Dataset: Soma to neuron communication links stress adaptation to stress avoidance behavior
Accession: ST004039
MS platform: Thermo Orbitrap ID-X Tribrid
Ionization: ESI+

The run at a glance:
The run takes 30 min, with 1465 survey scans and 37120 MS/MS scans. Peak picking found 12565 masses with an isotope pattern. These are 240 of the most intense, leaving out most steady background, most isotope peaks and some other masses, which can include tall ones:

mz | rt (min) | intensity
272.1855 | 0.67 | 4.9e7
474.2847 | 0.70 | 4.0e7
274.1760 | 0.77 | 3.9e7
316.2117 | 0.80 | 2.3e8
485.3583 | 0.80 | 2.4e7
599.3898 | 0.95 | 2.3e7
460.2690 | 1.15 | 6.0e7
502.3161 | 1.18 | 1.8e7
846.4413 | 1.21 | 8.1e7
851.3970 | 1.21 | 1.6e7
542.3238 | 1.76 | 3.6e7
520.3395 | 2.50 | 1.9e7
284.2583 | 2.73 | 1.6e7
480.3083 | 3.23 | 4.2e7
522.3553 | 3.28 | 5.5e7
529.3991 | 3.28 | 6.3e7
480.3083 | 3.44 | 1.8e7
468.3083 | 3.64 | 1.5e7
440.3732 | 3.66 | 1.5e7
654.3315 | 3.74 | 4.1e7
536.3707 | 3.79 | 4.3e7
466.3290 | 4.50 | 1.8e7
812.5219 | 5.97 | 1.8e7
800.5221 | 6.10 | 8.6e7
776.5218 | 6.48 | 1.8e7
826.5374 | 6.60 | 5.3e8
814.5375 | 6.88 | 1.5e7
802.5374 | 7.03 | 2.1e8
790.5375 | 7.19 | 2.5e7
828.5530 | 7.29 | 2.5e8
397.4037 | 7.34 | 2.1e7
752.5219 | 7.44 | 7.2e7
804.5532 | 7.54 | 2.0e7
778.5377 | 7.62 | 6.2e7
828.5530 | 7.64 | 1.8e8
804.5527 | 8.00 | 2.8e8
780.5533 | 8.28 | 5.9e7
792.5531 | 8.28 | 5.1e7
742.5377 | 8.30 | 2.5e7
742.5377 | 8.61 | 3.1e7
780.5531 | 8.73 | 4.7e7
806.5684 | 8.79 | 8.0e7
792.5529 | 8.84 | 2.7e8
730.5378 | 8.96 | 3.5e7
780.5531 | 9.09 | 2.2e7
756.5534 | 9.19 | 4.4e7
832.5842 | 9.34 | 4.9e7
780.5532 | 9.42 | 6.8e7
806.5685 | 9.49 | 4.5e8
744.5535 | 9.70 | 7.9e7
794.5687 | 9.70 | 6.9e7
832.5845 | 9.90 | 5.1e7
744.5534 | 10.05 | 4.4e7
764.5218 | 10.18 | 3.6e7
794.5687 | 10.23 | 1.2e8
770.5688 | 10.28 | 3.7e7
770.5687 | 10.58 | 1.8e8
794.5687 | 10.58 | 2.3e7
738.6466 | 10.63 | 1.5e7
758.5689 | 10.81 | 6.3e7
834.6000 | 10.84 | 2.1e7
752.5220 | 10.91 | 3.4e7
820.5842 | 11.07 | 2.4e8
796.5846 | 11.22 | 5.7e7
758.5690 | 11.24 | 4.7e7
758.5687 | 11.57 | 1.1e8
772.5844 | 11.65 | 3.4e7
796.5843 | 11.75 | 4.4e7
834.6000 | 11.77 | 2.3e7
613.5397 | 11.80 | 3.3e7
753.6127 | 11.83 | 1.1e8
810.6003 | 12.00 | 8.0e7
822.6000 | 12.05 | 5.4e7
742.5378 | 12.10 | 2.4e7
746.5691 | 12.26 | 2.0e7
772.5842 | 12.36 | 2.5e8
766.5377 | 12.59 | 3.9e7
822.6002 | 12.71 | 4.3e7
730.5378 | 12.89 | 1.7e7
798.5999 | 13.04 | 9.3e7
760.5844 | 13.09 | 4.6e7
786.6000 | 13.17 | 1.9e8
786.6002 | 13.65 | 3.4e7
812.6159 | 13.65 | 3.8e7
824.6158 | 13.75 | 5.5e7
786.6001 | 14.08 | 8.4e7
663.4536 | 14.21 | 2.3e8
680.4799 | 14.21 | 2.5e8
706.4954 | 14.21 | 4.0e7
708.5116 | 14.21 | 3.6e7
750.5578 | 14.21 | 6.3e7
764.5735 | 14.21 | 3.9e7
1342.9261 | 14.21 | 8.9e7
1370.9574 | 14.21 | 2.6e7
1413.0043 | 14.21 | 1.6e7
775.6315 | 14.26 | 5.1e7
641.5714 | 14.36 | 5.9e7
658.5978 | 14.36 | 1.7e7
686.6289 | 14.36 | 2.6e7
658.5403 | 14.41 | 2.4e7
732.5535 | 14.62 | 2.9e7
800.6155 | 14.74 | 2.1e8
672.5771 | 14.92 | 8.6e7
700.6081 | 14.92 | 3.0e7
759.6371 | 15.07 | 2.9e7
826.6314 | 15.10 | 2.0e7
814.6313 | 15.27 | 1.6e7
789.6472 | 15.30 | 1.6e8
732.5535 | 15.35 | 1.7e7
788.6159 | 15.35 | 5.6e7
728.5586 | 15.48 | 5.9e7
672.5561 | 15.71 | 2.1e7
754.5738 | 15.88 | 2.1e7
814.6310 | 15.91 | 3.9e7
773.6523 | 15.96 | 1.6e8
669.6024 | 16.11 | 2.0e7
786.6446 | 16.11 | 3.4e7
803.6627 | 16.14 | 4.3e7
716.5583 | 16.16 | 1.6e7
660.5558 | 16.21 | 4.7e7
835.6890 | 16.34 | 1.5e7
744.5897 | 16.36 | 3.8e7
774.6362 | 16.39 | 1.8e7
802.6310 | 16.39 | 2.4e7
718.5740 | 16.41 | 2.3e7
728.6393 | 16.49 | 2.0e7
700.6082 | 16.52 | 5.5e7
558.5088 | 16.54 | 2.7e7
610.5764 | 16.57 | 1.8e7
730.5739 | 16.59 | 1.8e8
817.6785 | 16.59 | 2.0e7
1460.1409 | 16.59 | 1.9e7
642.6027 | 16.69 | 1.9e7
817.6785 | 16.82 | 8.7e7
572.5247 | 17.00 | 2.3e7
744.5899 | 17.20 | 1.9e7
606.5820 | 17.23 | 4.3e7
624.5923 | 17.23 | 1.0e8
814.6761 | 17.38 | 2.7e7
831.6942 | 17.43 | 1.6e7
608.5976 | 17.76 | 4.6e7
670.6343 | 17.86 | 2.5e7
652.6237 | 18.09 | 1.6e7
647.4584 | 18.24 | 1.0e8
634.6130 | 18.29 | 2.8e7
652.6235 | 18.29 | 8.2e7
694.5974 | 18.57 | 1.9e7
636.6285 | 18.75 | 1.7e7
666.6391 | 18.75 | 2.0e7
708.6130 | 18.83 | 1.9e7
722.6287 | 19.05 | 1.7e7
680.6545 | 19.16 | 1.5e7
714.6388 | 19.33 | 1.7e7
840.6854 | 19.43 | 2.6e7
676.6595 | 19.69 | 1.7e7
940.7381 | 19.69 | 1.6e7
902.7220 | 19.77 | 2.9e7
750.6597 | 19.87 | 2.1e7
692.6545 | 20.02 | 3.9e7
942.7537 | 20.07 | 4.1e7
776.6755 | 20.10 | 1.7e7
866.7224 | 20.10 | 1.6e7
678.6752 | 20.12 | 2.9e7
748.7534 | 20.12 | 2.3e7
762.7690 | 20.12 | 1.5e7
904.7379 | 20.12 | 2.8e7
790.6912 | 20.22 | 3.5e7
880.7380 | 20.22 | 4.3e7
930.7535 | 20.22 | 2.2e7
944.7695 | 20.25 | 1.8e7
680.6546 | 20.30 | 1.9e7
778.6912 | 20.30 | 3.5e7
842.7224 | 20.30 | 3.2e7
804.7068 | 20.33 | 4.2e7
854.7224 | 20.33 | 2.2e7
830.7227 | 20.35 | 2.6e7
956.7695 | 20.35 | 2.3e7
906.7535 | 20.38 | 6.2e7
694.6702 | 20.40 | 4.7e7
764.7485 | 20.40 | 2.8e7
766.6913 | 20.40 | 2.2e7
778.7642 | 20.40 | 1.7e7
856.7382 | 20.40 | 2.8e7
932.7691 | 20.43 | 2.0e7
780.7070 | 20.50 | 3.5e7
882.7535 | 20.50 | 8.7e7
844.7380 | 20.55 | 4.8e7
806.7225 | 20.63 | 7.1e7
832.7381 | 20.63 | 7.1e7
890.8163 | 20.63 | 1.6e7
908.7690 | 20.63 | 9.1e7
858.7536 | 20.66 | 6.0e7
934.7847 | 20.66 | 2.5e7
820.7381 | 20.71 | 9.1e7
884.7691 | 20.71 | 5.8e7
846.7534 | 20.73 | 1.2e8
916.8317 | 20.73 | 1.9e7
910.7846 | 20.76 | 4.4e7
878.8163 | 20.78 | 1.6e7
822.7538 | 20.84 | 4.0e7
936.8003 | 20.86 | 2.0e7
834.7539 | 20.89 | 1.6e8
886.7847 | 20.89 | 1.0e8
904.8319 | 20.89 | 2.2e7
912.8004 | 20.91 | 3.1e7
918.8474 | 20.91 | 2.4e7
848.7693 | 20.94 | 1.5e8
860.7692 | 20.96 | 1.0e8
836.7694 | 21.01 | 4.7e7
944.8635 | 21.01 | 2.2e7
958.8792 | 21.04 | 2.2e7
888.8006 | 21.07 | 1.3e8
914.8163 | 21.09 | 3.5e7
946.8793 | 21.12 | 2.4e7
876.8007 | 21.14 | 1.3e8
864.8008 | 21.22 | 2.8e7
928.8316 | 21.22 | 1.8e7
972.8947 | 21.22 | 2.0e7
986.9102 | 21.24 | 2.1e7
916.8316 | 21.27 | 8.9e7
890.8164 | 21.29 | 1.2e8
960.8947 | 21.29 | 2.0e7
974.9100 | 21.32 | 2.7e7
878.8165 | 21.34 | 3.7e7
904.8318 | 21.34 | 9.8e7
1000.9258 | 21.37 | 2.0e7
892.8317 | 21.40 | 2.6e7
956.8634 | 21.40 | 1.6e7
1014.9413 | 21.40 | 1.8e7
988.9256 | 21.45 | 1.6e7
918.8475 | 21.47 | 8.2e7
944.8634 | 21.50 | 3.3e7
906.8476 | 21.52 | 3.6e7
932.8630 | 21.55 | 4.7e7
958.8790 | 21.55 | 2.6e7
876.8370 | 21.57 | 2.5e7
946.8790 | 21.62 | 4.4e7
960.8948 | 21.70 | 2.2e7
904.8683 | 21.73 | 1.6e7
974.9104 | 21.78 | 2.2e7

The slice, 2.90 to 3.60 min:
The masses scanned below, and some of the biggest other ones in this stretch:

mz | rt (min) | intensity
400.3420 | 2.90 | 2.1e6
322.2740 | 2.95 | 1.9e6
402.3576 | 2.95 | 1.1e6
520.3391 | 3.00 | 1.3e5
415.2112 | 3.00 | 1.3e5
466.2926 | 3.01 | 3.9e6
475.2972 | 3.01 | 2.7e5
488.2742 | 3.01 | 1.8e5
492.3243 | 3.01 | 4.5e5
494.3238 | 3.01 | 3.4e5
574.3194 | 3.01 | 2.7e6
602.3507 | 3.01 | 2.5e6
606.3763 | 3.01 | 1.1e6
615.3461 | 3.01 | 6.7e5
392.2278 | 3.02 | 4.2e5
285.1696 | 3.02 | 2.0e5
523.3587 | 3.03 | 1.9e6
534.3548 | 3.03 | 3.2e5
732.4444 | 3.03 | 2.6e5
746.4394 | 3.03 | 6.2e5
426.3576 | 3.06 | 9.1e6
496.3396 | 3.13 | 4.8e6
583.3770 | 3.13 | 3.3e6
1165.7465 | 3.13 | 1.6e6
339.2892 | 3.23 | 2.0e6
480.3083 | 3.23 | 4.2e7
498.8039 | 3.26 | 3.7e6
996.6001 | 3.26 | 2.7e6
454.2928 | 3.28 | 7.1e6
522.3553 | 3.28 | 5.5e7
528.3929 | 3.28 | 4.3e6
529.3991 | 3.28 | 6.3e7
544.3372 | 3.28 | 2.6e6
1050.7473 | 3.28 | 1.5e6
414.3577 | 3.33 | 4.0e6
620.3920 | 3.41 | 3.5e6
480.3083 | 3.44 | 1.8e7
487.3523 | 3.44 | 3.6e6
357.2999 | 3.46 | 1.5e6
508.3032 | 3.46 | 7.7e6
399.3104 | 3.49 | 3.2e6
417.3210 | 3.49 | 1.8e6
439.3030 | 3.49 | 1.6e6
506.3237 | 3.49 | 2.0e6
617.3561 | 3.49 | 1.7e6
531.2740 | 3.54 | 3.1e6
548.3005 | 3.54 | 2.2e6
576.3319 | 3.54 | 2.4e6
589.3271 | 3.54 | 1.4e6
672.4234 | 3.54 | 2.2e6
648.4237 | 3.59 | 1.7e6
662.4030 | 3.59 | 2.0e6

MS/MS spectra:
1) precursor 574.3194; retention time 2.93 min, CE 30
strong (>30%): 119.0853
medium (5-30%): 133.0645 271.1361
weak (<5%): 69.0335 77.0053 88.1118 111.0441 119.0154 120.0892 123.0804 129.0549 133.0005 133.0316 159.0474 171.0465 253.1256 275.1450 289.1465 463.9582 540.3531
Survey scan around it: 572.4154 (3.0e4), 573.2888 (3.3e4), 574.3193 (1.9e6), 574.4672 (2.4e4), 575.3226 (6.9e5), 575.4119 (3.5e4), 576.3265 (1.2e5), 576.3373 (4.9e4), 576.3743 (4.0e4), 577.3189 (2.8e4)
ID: Low-mass fragments fit 119.0853 C9H11+. Tentative formulas, best first: C32H48NO6S+ 0.27.

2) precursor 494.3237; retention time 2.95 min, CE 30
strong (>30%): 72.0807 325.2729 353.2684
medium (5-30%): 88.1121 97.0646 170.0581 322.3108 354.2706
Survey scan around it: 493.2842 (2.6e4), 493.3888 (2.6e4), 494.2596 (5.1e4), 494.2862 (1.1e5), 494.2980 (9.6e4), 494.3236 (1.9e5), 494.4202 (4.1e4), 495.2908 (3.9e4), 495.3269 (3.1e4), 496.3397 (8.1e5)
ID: Tentative formulas, best first: C24H49NO7P+ 0.74. If right, neutral C24H48NO7P, [M+H]+. Under C24H49NO7P+: assigned ions: 353.2684 C21H37O4+, 325.2729 C20H37O3+, 170.0581 C4H13NO4P+, 97.0646 C6H9O+, 88.1121 C5H14N+, 72.0807 C4H10N+. The spectrum may be mixed.

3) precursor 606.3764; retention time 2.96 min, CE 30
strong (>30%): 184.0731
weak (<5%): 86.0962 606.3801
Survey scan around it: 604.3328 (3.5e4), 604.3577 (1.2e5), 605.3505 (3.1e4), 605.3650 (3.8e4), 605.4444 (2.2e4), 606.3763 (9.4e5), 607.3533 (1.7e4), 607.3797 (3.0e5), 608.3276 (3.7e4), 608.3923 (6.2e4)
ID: Tentatively the lipid PC 22:2;O (C30H56NO9P, [M+H]+). Confidence 0.56.
Assigned peaks: 184.0731: C5H15NO4P+; 606.3801: C30H57NO9P+ (precursor)

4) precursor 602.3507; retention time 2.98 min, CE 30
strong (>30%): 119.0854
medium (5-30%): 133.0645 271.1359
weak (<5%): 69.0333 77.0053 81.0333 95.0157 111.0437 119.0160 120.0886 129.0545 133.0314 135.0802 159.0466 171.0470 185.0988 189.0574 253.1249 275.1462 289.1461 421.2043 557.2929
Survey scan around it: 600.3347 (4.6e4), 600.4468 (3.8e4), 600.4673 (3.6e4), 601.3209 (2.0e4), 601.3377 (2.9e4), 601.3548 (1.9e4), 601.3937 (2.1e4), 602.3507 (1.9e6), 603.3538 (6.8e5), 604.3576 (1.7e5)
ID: Tentative formulas, best first: C34H52NO6S+ 0.80. Under C34H52NO6S+: assigned product ions: 271.1359 C14H23O3S+, 133.0645 C9H9O+, 119.0854 C9H11+.

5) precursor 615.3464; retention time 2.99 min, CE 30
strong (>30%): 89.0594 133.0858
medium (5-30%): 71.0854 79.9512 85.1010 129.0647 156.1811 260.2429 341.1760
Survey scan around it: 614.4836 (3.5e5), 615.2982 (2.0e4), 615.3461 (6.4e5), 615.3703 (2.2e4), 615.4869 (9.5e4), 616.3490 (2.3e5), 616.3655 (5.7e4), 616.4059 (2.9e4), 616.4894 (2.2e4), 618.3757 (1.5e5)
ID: Low-mass fragments fit 133.0858 C6H13O3+, 89.0594 C4H9O2+, 85.1010 C6H13+, 71.0854 C5H11+.

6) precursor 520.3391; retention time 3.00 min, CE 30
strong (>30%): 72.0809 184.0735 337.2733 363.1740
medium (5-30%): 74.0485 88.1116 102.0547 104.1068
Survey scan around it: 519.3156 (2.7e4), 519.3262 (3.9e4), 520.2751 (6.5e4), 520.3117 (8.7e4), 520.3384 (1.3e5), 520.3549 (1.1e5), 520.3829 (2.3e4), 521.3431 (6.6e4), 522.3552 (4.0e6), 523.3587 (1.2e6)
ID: Probably LPC 18:2, C26H50NO7P, as [M+H]+. Confidence 0.74. The spectrum may be mixed.
Assigned peaks: 72.0809: C4H10N+; 88.1116: C5H14N+; 102.0547: C4H8NO2+; 104.1068: C5H14NO+; 184.0735: C5H15NO4P+; 337.2733: C21H37O3+ loss of C5H14NO4P

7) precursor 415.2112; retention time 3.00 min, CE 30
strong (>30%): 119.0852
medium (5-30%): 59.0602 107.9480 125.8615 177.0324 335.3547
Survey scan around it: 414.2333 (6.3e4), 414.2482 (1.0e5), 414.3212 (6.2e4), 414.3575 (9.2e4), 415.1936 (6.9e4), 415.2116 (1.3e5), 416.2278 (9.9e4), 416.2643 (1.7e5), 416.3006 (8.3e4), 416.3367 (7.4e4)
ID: Tentative composition C24H31O6+. Confidence 0.85. The spectrum may be mixed.
Possible structures (probability): Schizandrin, COc1cc2c(c(OC)c1OC)-c1c(cc(OC)c(OC)c1OC)CC(C)(O)C(C)C2 as [M+H-H2O]+ (0.23); Dimethyldibenzylidene sorbitol, Cc1ccc(C2OC3COC(c4ccc(C)c(C)c4)OC3C(C(O)CO)O2)cc1C as [M+H]+ (0.05); not listed (0.72)
Assigned peaks: 119.0852: C9H11+

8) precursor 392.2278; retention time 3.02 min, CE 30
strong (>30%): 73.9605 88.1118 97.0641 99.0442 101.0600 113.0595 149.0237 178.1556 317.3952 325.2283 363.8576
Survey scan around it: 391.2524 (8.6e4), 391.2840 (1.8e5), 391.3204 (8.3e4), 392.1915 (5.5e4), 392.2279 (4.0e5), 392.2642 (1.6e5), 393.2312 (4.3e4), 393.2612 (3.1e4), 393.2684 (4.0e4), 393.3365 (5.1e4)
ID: Tentative composition C18H34NO8+. A better scan would help confirm this. Confidence 0.73.
Assigned peaks: 88.1118: C5H14N+; 97.0641: C6H9O+; 99.0442: C5H7O2+; 101.0600: C5H9O2+; 113.0595: C6H9O2+; 149.0237: C8H5O3+

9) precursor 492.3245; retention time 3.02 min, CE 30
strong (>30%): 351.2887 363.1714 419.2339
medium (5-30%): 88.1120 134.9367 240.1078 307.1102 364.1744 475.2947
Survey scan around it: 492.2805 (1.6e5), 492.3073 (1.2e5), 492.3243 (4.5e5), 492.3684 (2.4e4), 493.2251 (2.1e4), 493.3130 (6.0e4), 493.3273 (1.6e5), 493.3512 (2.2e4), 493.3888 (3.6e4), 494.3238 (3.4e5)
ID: Ion C28H47NO4P+, likely [M+NH4]+ of C28H43O4P; structure open. Confidence 0.74.
Possible structures for C28H43O4P [M+NH4]+ (probability): bis(2,4-ditert-butylphenyl) hydrogen phosphate, CC(C)(C)c1ccc(OP(=O)(O)Oc2ccc(C(C)(C)C)cc2C(C)(C)C)c(C(C)(C)C)c1 (0.46); bis(2,6-ditert-butylphenyl) hydrogen phosphate, CC(C)(C)c1cccc(C(C)(C)C)c1OP(=O)(O)Oc1c(C(C)(C)C)cccc1C(C)(C)C (0.04); not listed (0.50)
Assigned peaks: 363.1714: C20H28O4P+ loss of C8H19N; 419.2339: C24H36O4P+ loss of C4H11N; 475.2947: C28H44O4P+ loss of NH3

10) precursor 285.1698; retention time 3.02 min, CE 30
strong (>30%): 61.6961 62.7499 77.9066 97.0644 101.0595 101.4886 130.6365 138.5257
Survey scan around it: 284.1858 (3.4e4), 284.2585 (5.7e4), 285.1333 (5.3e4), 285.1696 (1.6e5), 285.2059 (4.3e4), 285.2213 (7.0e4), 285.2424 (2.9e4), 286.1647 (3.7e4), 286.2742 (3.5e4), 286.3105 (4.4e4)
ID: Tentative composition C15H25O5+. Possibly formed in the source. Much of the strong signal is not assigned to this ion. The spectrum may be mixed.

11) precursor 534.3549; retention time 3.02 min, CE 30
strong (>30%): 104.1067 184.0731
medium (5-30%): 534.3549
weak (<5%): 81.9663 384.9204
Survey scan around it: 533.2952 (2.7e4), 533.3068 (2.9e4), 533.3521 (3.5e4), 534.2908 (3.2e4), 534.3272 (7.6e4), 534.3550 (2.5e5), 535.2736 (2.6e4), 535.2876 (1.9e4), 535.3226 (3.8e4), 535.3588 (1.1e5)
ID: Tentatively the lipid LPC 19:2 (C27H52NO7P, [M+H]+). Confidence 0.52.
Assigned peaks: 104.1067: C5H14NO+; 184.0731: C5H15NO4P+; 534.3549: C27H53NO7P+ (precursor)

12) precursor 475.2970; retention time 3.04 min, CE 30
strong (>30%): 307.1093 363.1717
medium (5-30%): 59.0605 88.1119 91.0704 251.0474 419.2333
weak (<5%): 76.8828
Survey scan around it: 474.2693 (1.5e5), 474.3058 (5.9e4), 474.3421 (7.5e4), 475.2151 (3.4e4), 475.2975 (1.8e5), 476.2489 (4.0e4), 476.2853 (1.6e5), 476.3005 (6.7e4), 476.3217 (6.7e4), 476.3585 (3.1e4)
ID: Comes out with scan 9, and together they fit one molecule, C28H43O4P, as [M+NH4]+ there and [M+H]+ here. Tentatively bis(2,4-ditert-butylphenyl) hydrogen phosphate, CC(C)(C)c1ccc(OP(=O)(O)Oc2ccc(C(C)(C)C)cc2C(C)(C)C)c(C(C)(C)C)c1 (C28H43O4P, [M+H]+). Confidence 0.58. Class: Organic phosphoric acids and derivatives.
Possible structures for C28H43O4P [M+H]+ (probability): bis(2,4-ditert-butylphenyl) hydrogen phosphate, CC(C)(C)c1ccc(OP(=O)(O)Oc2ccc(C(C)(C)C)cc2C(C)(C)C)c(C(C)(C)C)c1 (0.58); not listed (0.42)
Assigned peaks: 307.1093: C16H20O4P+ loss of C12H24; 363.1717: C20H28O4P+ loss of C8H16; 419.2333: C24H36O4P+ loss of C4H8

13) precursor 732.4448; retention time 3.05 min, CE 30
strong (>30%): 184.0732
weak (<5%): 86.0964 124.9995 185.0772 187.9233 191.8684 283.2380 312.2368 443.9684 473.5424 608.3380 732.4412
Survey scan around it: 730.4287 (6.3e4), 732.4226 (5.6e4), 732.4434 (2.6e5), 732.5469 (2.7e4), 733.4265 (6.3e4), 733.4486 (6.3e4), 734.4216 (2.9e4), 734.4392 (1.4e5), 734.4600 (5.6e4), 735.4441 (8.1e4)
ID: Tentative composition C37H67NO11P+. Confidence 0.65.
Assigned peaks: 86.0964: C5H12N+; 184.0732: C5H15NO4P+; 732.4412: C37H67NO11P+ (precursor)

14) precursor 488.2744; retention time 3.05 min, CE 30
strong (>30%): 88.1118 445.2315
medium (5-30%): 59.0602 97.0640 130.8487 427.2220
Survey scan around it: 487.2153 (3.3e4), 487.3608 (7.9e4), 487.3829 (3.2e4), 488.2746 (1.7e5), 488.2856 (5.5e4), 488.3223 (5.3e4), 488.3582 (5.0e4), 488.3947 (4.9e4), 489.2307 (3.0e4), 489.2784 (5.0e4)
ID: Tentative composition C22H44NNaO7P+. Confidence 0.62. Class: Glycerophospholipids. The spectrum may be mixed.
Assigned peaks: 88.1118: C5H14N+; 97.0640: C6H9O+; 427.2220: C20H37NaO6P+ loss of C2H7NO; 445.2315: C20H39NaO7P+ loss of C2H5N

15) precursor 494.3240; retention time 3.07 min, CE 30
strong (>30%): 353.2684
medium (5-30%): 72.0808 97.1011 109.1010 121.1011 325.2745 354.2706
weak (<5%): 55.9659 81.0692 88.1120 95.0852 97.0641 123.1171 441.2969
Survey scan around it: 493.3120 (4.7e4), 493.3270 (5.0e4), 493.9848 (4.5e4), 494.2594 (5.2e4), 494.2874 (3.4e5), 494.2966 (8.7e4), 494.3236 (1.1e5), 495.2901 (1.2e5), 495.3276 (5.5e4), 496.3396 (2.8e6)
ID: Tentative composition C24H49NO7P+. Confidence 0.64. Class: Glycerophospholipids. The spectrum may be mixed.
Assigned peaks: 72.0808: C4H10N+; 88.1120: C5H14N+; 95.0852: C7H11+; 97.0641: C6H9O+; 97.1011: C7H13+; 109.1010: C8H13+; 121.1011: C9H13+; 123.1171: C9H15+; 353.2684: C21H37O4+; 441.2969: C21H46O7P+ loss of C3H3N

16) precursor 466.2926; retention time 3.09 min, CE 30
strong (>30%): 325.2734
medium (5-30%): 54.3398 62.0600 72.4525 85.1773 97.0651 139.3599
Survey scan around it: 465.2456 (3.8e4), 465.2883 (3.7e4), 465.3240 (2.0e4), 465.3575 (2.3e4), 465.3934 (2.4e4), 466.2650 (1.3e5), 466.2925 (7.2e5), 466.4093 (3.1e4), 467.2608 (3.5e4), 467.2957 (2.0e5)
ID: Tentatively the lipid LPE 17:1 (C22H44NO7P, [M+H]+). Confidence 0.50.
Assigned peaks: 62.0600: C2H8NO+; 97.0651: C6H9O+; 325.2734: C20H37O3+ loss of C2H8NO4P

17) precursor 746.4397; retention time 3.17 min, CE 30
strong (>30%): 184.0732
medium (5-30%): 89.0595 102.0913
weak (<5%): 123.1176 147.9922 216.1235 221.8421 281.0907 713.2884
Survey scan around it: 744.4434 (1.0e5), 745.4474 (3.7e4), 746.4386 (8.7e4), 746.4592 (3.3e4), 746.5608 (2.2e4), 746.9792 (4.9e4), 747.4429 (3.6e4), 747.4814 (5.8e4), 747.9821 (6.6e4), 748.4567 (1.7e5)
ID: Low-mass fragments fit 102.0913 C5H12NO+, 89.0595 C4H9O2+. The spectrum may be mixed.

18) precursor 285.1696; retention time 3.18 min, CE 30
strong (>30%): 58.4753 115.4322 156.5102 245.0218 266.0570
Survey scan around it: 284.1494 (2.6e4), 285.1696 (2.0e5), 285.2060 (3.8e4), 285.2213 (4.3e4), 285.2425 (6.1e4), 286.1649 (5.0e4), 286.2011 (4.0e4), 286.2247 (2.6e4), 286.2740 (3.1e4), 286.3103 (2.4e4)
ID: Tentative composition C15H25O5+. This ion alone may not settle the call. Much of the strong signal is not assigned to this ion.

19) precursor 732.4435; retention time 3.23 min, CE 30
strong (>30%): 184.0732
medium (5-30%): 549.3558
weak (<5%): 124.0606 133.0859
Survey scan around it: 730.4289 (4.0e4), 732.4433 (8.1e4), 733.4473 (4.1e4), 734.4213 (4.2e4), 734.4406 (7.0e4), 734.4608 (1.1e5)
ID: Tentative composition C37H67NO11P+. This ion alone may not settle the call. Confidence 0.57.
Assigned peaks: 124.0606: C3H10NO4+; 184.0732: C5H15NO4P+; 549.3558: C35H49O5+

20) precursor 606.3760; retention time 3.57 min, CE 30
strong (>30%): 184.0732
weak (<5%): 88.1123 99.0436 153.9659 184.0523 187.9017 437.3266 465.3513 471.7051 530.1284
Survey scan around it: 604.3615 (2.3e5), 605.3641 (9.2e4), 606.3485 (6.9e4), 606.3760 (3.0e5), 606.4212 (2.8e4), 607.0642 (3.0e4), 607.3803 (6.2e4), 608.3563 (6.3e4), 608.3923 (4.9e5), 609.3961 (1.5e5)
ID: Tentatively the lipid PC 22:2;O (C30H56NO9P, [M+H]+). Confidence 0.69.
Assigned peaks: 184.0732: C5H15NO4P+

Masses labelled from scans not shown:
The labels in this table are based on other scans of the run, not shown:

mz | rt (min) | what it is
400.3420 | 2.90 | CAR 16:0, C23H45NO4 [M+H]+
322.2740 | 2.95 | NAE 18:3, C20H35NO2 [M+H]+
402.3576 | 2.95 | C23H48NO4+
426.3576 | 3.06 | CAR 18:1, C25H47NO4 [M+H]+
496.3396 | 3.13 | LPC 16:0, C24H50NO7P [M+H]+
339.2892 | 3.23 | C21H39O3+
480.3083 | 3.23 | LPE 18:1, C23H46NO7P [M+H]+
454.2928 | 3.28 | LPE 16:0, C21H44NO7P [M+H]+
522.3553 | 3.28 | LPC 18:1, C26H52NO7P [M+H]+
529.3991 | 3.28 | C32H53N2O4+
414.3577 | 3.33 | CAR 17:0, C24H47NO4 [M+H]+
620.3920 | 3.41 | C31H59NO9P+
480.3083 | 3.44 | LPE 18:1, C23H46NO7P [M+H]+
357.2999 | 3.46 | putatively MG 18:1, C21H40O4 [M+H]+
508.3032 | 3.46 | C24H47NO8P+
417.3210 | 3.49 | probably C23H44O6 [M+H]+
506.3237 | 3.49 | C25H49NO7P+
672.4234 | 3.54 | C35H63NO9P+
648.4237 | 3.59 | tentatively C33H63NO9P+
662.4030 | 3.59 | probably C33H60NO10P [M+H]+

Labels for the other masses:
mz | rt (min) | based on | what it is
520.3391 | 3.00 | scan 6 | likely LPC 18:2, C26H50NO7P [M+H]+ (the spectrum may be mixed)
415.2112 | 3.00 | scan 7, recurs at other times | tentatively C24H31O6+ (the spectrum may be mixed) (perhaps background, or a peak's tail)
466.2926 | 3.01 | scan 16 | tentatively LPE 17:1, C22H44NO7P [M+H]+
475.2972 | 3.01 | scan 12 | tentatively bis(2,4-ditert-butylphenyl) hydrogen phosphate, C28H43O4P [M+H]+, usually a lab contaminant
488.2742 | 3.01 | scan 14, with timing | probably [M+Na]+ of the molecule that gives 466.2926 (tentatively LPE 17:1)
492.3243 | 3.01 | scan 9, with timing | probably [M+NH4]+ of the molecule that gives 475.2972 (C28H43O4P), usually a lab contaminant
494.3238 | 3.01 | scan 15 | tentatively C24H49NO7P+ (the spectrum may be mixed)
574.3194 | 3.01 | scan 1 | unknown
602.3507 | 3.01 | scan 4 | unknown
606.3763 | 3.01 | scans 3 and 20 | tentatively PC 22:2;O, C30H56NO9P [M+H]+
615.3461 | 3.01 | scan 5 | unknown
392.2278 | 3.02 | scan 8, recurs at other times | tentatively C18H34NO8+ (perhaps background, or a peak's tail)
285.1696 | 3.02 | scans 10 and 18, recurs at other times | tentatively C15H25O5+ (the spectrum may be mixed) (perhaps background, or a peak's tail)
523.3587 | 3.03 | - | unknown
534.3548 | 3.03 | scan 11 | tentatively LPC 19:2, C27H52NO7P [M+H]+
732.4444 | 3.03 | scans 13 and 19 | tentatively C37H67NO11P+
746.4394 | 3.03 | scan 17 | unknown
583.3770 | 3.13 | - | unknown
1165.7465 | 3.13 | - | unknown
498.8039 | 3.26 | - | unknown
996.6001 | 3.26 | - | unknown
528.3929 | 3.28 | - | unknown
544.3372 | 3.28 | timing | probably [M+Na]+ of the molecule that gives 522.3553 (LPC 18:1)
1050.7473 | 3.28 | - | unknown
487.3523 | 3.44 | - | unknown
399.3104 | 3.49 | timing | probably [M+H-H2O]+ of the molecule that gives 417.3210 (C23H44O6)
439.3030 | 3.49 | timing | probably [M+Na]+ of the molecule that gives 417.3210 (C23H44O6)
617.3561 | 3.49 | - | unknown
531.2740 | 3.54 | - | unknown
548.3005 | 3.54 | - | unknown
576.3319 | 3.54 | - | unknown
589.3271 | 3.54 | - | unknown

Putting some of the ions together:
- At 3.01 min, 2 masses probably come from one molecule, tentatively LPE 17:1 (C22H44NO7P): 466.2926 [M+H]+ and 488.2742 [M+Na]+.
- At 3.01 min, 2 masses probably come from one molecule, tentatively bis(2,4-ditert-butylphenyl) hydrogen phosphate (C28H43O4P), usually a lab contaminant: 475.2972 [M+H]+ and 492.3243 [M+NH4]+.
- At 3.28 min, 2 masses probably come from one molecule, LPC 18:1 (C26H52NO7P): 522.3553 [M+H]+ and 544.3372 [M+Na]+.
- At 3.49 min, 3 masses probably come from one molecule, C23H44O6: 417.3210 [M+H]+, 439.3030 [M+Na]+ and 399.3104 [M+H-H2O]+.